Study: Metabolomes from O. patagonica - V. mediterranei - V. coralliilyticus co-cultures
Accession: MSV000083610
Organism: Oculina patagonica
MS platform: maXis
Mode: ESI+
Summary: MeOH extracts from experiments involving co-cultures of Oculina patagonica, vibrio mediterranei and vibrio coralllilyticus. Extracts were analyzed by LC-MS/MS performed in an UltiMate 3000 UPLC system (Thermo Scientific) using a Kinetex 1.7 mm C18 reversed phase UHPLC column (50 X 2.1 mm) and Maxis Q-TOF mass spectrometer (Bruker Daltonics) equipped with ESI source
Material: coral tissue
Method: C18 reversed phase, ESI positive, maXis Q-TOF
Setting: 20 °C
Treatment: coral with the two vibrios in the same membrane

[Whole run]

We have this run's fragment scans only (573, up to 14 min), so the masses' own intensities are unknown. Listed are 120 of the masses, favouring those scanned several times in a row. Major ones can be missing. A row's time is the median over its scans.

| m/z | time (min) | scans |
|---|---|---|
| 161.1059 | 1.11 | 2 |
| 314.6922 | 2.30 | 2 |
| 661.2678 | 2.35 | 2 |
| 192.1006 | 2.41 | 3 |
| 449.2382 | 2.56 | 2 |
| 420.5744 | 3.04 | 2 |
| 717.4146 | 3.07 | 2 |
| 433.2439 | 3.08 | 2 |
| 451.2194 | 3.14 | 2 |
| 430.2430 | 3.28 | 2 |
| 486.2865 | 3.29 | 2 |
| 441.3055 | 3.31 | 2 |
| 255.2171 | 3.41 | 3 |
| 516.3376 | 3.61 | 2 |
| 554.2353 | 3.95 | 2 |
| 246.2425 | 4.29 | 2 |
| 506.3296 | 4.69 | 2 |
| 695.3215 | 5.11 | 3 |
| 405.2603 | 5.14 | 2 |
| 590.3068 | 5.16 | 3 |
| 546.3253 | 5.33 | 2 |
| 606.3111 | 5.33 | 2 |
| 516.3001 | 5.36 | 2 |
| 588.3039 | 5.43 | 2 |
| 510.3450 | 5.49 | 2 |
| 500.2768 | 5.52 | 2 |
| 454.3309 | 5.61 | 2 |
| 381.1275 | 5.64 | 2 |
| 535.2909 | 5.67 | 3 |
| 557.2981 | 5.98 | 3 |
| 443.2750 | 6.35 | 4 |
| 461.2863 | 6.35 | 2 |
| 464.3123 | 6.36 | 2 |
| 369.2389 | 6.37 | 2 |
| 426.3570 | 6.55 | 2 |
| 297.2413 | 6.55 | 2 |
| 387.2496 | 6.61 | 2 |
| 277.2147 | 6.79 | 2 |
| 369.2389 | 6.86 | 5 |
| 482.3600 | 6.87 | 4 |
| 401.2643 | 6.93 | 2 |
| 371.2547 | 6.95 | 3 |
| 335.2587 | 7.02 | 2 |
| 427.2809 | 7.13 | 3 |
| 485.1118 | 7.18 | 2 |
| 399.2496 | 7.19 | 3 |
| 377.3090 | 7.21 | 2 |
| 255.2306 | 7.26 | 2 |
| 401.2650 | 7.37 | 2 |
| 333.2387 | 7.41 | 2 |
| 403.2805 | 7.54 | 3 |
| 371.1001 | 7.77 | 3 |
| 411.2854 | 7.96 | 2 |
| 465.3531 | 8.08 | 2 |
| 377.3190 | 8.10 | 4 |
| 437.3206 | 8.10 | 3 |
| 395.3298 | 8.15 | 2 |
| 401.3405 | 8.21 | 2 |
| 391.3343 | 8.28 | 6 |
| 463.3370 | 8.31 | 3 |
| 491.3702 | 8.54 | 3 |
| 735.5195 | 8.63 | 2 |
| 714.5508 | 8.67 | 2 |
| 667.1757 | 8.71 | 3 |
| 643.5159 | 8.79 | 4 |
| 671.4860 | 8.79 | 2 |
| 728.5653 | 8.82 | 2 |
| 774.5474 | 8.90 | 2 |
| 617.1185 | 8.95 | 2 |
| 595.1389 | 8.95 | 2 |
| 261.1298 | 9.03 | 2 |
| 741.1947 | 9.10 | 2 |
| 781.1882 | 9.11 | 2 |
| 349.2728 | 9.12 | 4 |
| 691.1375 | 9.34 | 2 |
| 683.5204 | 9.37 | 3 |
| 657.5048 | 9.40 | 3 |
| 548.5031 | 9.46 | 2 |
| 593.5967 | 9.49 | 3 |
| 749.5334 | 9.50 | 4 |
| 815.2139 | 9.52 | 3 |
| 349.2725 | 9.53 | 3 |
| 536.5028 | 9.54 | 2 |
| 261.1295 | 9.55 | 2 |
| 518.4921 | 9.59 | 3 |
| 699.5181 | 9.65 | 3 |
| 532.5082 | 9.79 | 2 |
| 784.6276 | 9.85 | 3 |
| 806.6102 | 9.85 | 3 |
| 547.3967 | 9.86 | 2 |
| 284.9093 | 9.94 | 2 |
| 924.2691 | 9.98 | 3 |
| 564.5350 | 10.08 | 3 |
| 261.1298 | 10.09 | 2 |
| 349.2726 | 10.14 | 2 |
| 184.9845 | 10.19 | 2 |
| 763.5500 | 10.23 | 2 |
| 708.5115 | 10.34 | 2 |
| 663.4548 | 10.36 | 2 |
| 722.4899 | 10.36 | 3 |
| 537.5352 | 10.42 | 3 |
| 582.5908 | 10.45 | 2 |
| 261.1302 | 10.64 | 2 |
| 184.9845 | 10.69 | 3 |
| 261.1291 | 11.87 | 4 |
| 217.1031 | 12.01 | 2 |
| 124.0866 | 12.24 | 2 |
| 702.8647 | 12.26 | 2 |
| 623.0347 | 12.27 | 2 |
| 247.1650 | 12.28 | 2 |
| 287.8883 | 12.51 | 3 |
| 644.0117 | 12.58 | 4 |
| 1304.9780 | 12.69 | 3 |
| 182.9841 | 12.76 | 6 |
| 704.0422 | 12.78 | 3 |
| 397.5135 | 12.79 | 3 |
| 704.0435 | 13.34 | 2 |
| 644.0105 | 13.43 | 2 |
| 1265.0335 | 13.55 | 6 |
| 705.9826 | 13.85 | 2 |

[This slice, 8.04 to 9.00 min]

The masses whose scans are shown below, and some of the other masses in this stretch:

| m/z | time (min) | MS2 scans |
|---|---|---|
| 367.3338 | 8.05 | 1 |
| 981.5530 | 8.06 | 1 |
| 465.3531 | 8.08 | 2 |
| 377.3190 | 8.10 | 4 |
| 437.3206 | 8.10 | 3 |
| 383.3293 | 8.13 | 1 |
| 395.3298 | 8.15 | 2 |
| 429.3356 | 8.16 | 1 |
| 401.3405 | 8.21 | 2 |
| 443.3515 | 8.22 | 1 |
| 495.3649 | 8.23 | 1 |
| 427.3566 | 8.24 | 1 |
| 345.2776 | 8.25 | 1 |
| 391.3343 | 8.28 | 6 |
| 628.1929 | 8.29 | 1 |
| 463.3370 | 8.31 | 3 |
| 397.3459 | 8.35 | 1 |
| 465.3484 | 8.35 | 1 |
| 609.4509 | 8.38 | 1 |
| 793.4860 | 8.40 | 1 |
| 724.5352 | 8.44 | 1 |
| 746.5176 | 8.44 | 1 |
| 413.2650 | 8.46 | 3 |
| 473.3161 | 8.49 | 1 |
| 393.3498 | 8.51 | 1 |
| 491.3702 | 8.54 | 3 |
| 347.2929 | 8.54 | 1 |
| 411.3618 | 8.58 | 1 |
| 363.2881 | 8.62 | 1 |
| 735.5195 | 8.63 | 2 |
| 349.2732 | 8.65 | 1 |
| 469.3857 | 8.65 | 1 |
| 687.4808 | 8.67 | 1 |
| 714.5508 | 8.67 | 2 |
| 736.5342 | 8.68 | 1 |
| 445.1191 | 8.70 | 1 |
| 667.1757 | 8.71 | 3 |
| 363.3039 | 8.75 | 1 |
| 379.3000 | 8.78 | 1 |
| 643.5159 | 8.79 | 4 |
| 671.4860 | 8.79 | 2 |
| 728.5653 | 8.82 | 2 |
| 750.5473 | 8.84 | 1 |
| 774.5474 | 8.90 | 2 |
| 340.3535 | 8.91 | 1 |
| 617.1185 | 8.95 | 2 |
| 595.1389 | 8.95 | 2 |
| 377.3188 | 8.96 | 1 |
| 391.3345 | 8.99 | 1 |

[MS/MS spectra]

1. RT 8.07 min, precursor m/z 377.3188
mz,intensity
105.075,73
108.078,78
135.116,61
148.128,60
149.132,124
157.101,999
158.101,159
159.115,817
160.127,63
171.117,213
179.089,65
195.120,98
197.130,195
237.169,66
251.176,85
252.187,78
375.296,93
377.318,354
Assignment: Ion formula C28H41+; adduct and structure open. This scan alone may not settle the call.
Assigned peaks: 135.116 C10H15+; 149.132 C11H17+; 157.101 C12H13+; 171.117 C13H15+; 377.318 C28H41+ precursor

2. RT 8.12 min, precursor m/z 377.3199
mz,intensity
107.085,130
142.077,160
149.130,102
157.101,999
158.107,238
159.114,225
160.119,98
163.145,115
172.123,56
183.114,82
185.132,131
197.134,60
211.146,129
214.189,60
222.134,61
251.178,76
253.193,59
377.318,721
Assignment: Ion formula C28H41+; adduct and structure open. This scan alone may not settle the call.
Assigned peaks: 107.085 C8H11+; 157.101 C12H13+; 185.132 C14H17+; 197.134 C15H17+; 251.178 C19H23+; 253.193 C19H25+; 377.318 C28H41+ precursor

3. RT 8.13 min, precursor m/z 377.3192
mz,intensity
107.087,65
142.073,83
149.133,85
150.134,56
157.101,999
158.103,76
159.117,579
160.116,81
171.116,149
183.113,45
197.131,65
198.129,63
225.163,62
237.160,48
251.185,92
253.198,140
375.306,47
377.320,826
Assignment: Ion formula C28H41+; adduct and structure open. This scan alone may not settle the call.
Assigned peaks: 149.133 C11H17+; 157.101 C12H13+; 159.117 C12H15+; 171.116 C13H15+; 225.163 C17H21+; 377.320 C28H41+ precursor

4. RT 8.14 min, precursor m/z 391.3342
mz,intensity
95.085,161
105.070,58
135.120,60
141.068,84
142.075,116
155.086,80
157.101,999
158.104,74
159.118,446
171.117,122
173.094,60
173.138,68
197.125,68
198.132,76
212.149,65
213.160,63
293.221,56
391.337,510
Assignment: Best ion formula, uncertain: C29H43+. This ion alone may not settle the call.
Assigned peaks: 95.085 C7H11+; 105.070 C8H9+; 155.086 C12H11+; 157.101 C12H13+; 159.118 C12H15+; 171.117 C13H15+; 391.337 C29H43+ precursor

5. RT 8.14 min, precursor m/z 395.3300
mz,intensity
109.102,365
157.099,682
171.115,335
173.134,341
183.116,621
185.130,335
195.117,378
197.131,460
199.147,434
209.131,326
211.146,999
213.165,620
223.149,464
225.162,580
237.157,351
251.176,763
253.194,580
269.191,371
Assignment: Ion formula C28H43O+; adduct and structure open. Likely class: Steroids and steroid derivatives.
Ranked candidates: Cerevisterol, CC(C)C(C)C=CC(C)C1CCC2C3=CC(O)C4(O)CC(O)CCC4(C)C3CCC21C as [M+H-2H2O]+: 0.31; ergosta-5,7,22,24(28)-tetraen-3beta-ol, C=C(C=CC(C)C1CCC2C3=CC=C4CC(O)CCC4(C)C3CCC21C)C(C)C as [M+H]+: 0.14; 2beta,3beta,12alpha-trihydroxyergosta-7,22-diene, CC(C)C(C)C=CC(C)C1CCC2C3=CCC4CC(O)C(O)CC4(C)C3CC(O)C21C as [M+H-2H2O]+: 0.06; other: 0.49
Assigned peaks: 109.102 C8H13+; 173.134 C13H17+; 183.116 C14H15+; 195.117 C15H15+; 197.131 C15H17+; 199.147 C15H19+; 209.131 C16H17+; 213.165 C16H21+; 223.149 C17H19+; 225.162 C17H21+; 253.194 C19H25+; 269.191 C19H25O+

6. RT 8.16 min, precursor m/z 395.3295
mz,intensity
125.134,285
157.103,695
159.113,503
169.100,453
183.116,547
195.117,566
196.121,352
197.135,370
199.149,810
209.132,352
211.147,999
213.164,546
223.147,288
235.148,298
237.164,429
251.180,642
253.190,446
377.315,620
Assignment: Ion formula C28H43O+; adduct and structure open.
Ranked candidates: Cerevisterol, CC(C)C(C)C=CC(C)C1CCC2C3=CC(O)C4(O)CC(O)CCC4(C)C3CCC21C as [M+H-2H2O]+: 0.31; ergosta-5,7,22,24(28)-tetraen-3beta-ol, C=C(C=CC(C)C1CCC2C3=CC=C4CC(O)CCC4(C)C3CCC21C)C(C)C as [M+H]+: 0.14; 2beta,3beta,12alpha-trihydroxyergosta-7,22-diene, CC(C)C(C)C=CC(C)C1CCC2C3=CCC4CC(O)C(O)CC4(C)C3CC(O)C21C as [M+H-2H2O]+: 0.06; other: 0.49
Assigned peaks: 125.134 C9H17+; 169.100 C13H13+; 183.116 C14H15+; 195.117 C15H15+; 199.149 C15H19+; 209.132 C16H17+; 211.147 C16H19+; 213.164 C16H21+; 223.147 C17H19+; 237.164 C18H21+; 251.180 C19H23+

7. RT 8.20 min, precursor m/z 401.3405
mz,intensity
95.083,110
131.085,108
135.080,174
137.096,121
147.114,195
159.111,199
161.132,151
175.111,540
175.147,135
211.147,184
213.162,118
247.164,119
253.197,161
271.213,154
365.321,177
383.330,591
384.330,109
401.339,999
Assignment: Ion formula C27H45O2+; adduct and structure open.
Ranked candidates for C27H44O2 [M+H]+: alfacalcidol, C=C1C(=CC=C2CCCC3(C)C2CCC3C(C)CCCC(C)C)CC(O)CC1O: 0.24; CC(C)CCCC(C)C1CCC2C3CCC45OC4C(=O)CCC5(C)C3CCC12C: 0.07; 7-Oxocholesterol, CC(C)CCCC(C)C1CCC2C3C(=O)C=C4CC(O)CCC4(C)C3CCC12C: 0.04; other: 0.65
Assigned peaks: 131.085 C10H11+; 135.080 C9H11O+; 137.096 C9H13O+; 161.132 C12H17+; 175.111 C12H15O+; 175.147 C13H19+; 211.147 C16H19+; 213.162 C16H21+; 365.321 C27H41+; 383.330 C27H43O+; 401.339 C27H45O2+ precursor

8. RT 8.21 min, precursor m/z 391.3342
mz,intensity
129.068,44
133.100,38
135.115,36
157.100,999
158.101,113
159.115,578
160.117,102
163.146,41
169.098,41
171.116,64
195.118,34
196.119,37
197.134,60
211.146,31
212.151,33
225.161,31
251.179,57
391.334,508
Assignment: Best ion formula, uncertain: C29H43+. This ion alone may not settle the call.
Assigned peaks: 157.100 C12H13+; 171.116 C13H15+; 197.134 C15H17+; 251.179 C19H23+; 391.334 C29H43+ precursor

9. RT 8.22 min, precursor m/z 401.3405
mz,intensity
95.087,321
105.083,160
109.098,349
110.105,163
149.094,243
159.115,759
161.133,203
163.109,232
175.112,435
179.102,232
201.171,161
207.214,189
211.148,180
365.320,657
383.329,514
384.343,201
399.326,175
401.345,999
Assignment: Ion formula C27H45O2+; adduct and structure open. Much of the strong signal is not assigned to this ion.

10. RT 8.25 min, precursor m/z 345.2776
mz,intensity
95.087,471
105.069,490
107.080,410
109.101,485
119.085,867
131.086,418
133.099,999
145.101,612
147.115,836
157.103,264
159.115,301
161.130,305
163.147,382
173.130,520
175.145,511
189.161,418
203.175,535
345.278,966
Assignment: By mass alone: 145.101 C11H13+, 131.086 C10H11+. No formula scored well. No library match.

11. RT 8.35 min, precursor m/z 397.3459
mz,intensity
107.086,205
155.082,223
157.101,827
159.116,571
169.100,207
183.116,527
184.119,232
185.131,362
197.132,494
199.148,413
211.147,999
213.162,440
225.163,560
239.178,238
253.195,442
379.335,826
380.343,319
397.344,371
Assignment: Ion formula C28H45O+; adduct and structure open.
Assigned peaks: 107.086 C8H11+; 157.101 C12H13+; 159.116 C12H15+; 169.100 C13H13+; 183.116 C14H15+; 197.132 C15H17+; 199.148 C15H19+; 211.147 C16H19+; 225.163 C17H21+; 239.178 C18H23+; 253.195 C19H25+; 379.335 C28H43+; 397.344 C28H45O+ precursor

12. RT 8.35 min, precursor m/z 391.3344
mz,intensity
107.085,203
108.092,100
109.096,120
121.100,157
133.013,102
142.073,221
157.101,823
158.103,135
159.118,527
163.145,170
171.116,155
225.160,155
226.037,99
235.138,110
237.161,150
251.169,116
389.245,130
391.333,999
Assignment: By mass alone: 159.118 C12H15+, 157.101 C12H13+. Tentative formulas, best first: C24H43N2O2+, score 0.13. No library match.

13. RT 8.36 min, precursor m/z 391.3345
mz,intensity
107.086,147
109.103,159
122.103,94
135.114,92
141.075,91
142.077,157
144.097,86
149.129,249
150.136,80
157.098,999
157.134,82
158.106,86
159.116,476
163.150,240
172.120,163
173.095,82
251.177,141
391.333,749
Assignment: By mass alone: 107.086 C8H11+. No formula scored well. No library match.

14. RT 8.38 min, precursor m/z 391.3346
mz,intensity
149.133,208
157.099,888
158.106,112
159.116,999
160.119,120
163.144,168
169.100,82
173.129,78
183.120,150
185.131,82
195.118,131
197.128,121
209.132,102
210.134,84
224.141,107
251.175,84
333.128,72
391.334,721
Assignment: Best ion formula, uncertain: C29H43+. This ion alone may not settle the call.

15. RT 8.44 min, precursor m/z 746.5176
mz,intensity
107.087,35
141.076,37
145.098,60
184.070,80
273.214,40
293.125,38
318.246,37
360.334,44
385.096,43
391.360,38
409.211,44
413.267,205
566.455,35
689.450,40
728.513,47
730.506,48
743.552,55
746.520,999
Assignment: Losses from the precursor: C6H12O6 to 566.455. By mass alone: 141.076 C5H9N4O+, 107.087 C8H11+. No formula scored well. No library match.

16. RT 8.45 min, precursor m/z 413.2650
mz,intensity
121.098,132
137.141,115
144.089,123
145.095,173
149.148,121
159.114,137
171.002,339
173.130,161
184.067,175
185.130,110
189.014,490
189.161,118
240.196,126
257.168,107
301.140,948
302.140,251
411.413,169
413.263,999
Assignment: [M+Na]+ of C24H38O4; a weak lead is Diisooctyl phthalate, CC(C)CCCCCOC(=O)c1ccccc1C(=O)OCCCCCC(C)C or something close to it.
Ranked candidates for C24H38O4 [M+Na]+: Diisooctyl phthalate, CC(C)CCCCCOC(=O)c1ccccc1C(=O)OCCCCCC(C)C: 0.34; Dioctyl Phthalate, CCCCCCCCOC(=O)c1ccccc1C(=O)OCCCCCCCC: 0.20; CCCCCCC(C)OC(=O)c1ccccc1C(=O)OC(C)CCCCCC: 0.08; 2-hexadecoxycarbonylbenzoic acid, CCCCCCCCCCCCCCCCOC(=O)c1ccccc1C(=O)O: 0.04; other: 0.34
Assigned peaks: 189.014 C8H6NaO4+; 301.140 C16H22NaO4+; 413.263 C24H38NaO4+ precursor

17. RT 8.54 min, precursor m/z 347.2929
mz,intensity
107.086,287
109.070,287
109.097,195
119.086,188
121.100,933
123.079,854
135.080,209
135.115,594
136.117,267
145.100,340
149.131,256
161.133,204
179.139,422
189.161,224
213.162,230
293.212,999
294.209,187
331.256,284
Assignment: By mass alone: 161.133 C12H17+, 119.086 C9H11+, 107.086 C8H11+. No formula scored well. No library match.

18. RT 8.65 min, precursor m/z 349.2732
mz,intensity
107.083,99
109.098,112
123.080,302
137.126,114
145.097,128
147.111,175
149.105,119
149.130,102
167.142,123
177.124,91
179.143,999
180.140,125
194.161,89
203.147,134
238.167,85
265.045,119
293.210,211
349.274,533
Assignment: Best ion formula, uncertain: C22H37O3+.
Ranked candidates for C22H36O3 [M+H]+: 12,15-Epoxy-13,14-dimethyleicosa-10,12,14-trienoic acid, CCCCCc1oc(C=CCCCCCCCCC(=O)O)c(C)c1C: 0.13; CC(=O)OCC(CCC1(CCC=C(C)C)CO1)C(C)=CCC=C(C)C: 0.11; C=C(C)CC=CC1OC(C)(CC(=C)C(C)CC=CC(O)CO)CC1C (in silico): 0.04; other: 0.72
Assigned peaks: 123.080 C8H11O+; 179.143 C12H19O+; 293.210 C18H29O3+; 349.274 C22H37O3+ precursor

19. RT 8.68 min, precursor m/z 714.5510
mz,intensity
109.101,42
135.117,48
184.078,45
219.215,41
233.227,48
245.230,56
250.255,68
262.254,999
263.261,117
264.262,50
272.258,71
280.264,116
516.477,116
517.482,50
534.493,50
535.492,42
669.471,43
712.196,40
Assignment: A weak lead: HexCer 34:2;O3, C40H75NO9, [M+H]+.
Assigned peaks: 109.101 C8H13+; 135.117 C10H15+; 233.227 C17H29+; 250.255 C17H32N+; 262.254 C18H32N+; 272.258 C16H34NO2+; 280.264 C18H34NO+; 516.477 C34H62NO2+; 534.493 C34H64NO3+; 535.492 C38H63O+

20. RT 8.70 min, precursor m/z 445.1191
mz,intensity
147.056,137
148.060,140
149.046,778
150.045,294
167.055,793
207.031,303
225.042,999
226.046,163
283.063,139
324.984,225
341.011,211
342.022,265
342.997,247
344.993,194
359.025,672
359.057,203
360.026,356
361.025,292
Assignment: Likely siloxane background ion.

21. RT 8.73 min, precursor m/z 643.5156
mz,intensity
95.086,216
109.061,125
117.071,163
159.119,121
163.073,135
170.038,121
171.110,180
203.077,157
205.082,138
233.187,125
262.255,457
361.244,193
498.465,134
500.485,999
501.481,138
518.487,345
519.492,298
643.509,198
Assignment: Best ion formula, uncertain: C36H72N2O5P+. This scan alone may not settle the call.
Assigned peaks: 95.086 C7H11+; 117.071 C9H9+; 262.255 C18H32N+; 498.465 C34H60NO+; 500.485 C34H62NO+

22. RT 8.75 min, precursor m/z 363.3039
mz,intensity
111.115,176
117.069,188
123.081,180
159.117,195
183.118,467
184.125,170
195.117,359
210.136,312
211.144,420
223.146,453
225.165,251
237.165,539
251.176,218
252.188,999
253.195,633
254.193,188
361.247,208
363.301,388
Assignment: Best ion formula, uncertain: C27H39+.
Assigned peaks: 117.069 C9H9+; 159.117 C12H15+; 183.118 C14H15+; 195.117 C15H15+; 225.165 C17H21+; 237.165 C18H21+; 253.195 C19H25+; 363.301 C27H39+ precursor

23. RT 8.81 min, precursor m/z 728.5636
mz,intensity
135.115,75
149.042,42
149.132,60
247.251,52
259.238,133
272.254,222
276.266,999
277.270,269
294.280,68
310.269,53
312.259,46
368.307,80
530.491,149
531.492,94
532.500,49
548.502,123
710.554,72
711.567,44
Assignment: Best ion formula, uncertain: C41H78NO9+. This scan alone may not settle the call.

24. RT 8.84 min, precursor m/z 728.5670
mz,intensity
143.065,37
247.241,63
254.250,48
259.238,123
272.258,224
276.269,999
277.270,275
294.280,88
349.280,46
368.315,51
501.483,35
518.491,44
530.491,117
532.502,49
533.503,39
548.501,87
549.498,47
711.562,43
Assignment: Lipid HexCer 35:2;O3 (C41H77NO9, [M+H]+); chains and positions are not fixed.
Assigned peaks: 247.241 C18H31+; 254.250 C16H32NO+; 272.258 C16H34NO2+; 276.269 C19H34N+; 294.280 C19H36NO+; 368.315 C22H42NO3+; 518.491 C34H64NO2+; 548.501 C35H66NO3+

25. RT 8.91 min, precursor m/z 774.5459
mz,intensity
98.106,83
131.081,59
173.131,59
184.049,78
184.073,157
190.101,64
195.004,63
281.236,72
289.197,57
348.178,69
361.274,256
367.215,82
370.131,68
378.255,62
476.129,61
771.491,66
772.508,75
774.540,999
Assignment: Level 4: C45H77NO7P+.
Assigned peaks: 184.073 C5H15NO4P+; 289.197 C22H25+; 361.274 C23H37O3+; 774.540 C45H77NO7P+ precursor

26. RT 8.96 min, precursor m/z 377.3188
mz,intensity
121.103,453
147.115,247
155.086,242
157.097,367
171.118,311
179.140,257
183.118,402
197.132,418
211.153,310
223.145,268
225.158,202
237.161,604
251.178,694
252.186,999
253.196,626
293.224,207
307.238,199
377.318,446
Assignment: Best ion formula, uncertain: C28H41+. This ion alone may not settle the call. Much of the strong signal is not assigned to this ion.

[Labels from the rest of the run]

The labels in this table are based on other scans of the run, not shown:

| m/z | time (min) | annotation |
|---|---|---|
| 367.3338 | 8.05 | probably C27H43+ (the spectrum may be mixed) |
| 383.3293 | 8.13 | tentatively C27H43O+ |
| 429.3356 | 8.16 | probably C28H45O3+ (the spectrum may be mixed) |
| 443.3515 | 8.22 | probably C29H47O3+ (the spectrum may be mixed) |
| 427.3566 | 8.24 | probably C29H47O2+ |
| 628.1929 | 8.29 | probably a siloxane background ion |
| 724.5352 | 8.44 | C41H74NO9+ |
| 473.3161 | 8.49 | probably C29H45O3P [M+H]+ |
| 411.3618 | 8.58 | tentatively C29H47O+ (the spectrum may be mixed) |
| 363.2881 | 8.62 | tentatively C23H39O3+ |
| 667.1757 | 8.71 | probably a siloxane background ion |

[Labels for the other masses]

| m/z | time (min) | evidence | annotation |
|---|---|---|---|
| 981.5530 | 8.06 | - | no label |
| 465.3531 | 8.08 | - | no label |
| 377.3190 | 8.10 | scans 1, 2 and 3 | probably C28H41+ |
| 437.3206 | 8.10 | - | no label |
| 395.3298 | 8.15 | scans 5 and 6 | C28H43O+ |
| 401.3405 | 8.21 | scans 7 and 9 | C27H45O2+ |
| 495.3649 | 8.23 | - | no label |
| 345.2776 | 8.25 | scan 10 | no label |
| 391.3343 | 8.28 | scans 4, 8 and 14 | tentatively C29H43+ |
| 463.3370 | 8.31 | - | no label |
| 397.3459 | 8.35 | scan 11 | C28H45O+ |
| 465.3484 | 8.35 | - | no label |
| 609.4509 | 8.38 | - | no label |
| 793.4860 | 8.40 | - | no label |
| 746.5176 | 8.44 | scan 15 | no label |
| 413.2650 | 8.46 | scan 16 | tentatively Diisooctyl phthalate or an isomer, C24H38O4 [M+Na]+, usually a lab contaminant |
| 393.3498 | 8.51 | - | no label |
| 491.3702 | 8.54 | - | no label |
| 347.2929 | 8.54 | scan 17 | no label |
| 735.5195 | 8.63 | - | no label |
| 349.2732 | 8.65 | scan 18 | tentatively C22H37O3+ |
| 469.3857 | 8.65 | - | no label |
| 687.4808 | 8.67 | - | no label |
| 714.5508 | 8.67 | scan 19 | tentatively HexCer 34:2;O3, C40H75NO9 [M+H]+ |
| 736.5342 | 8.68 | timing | probably [M+Na]+ of the molecule that gives 714.5508 (tentatively HexCer 34:2;O3) |
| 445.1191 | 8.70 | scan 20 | probably a siloxane background ion |
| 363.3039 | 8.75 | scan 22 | tentatively C27H39+ |
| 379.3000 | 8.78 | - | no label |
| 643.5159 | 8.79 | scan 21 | tentatively C36H72N2O5P+ |
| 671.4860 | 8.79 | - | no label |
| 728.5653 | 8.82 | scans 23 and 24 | HexCer 35:2;O3, C41H77NO9 [M+H]+ |
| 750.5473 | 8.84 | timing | probably [M+Na]+ of the molecule that gives 728.5653 (HexCer 35:2;O3) |
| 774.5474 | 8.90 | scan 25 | C45H77NO7P+ |
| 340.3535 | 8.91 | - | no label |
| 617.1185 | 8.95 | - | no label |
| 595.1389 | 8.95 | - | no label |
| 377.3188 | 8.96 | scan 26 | tentatively C28H41+ (the spectrum may be mixed) |
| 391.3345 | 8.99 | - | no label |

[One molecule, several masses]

- At 8.67 min, 2 masses probably come from one molecule, tentatively HexCer 34:2;O3 (C40H75NO9): 714.5508 [M+H]+ and 736.5342 [M+Na]+.
- At 8.82 min, 2 masses probably come from one molecule, HexCer 35:2;O3 (C41H77NO9): 728.5653 [M+H]+ and 750.5473 [M+Na]+.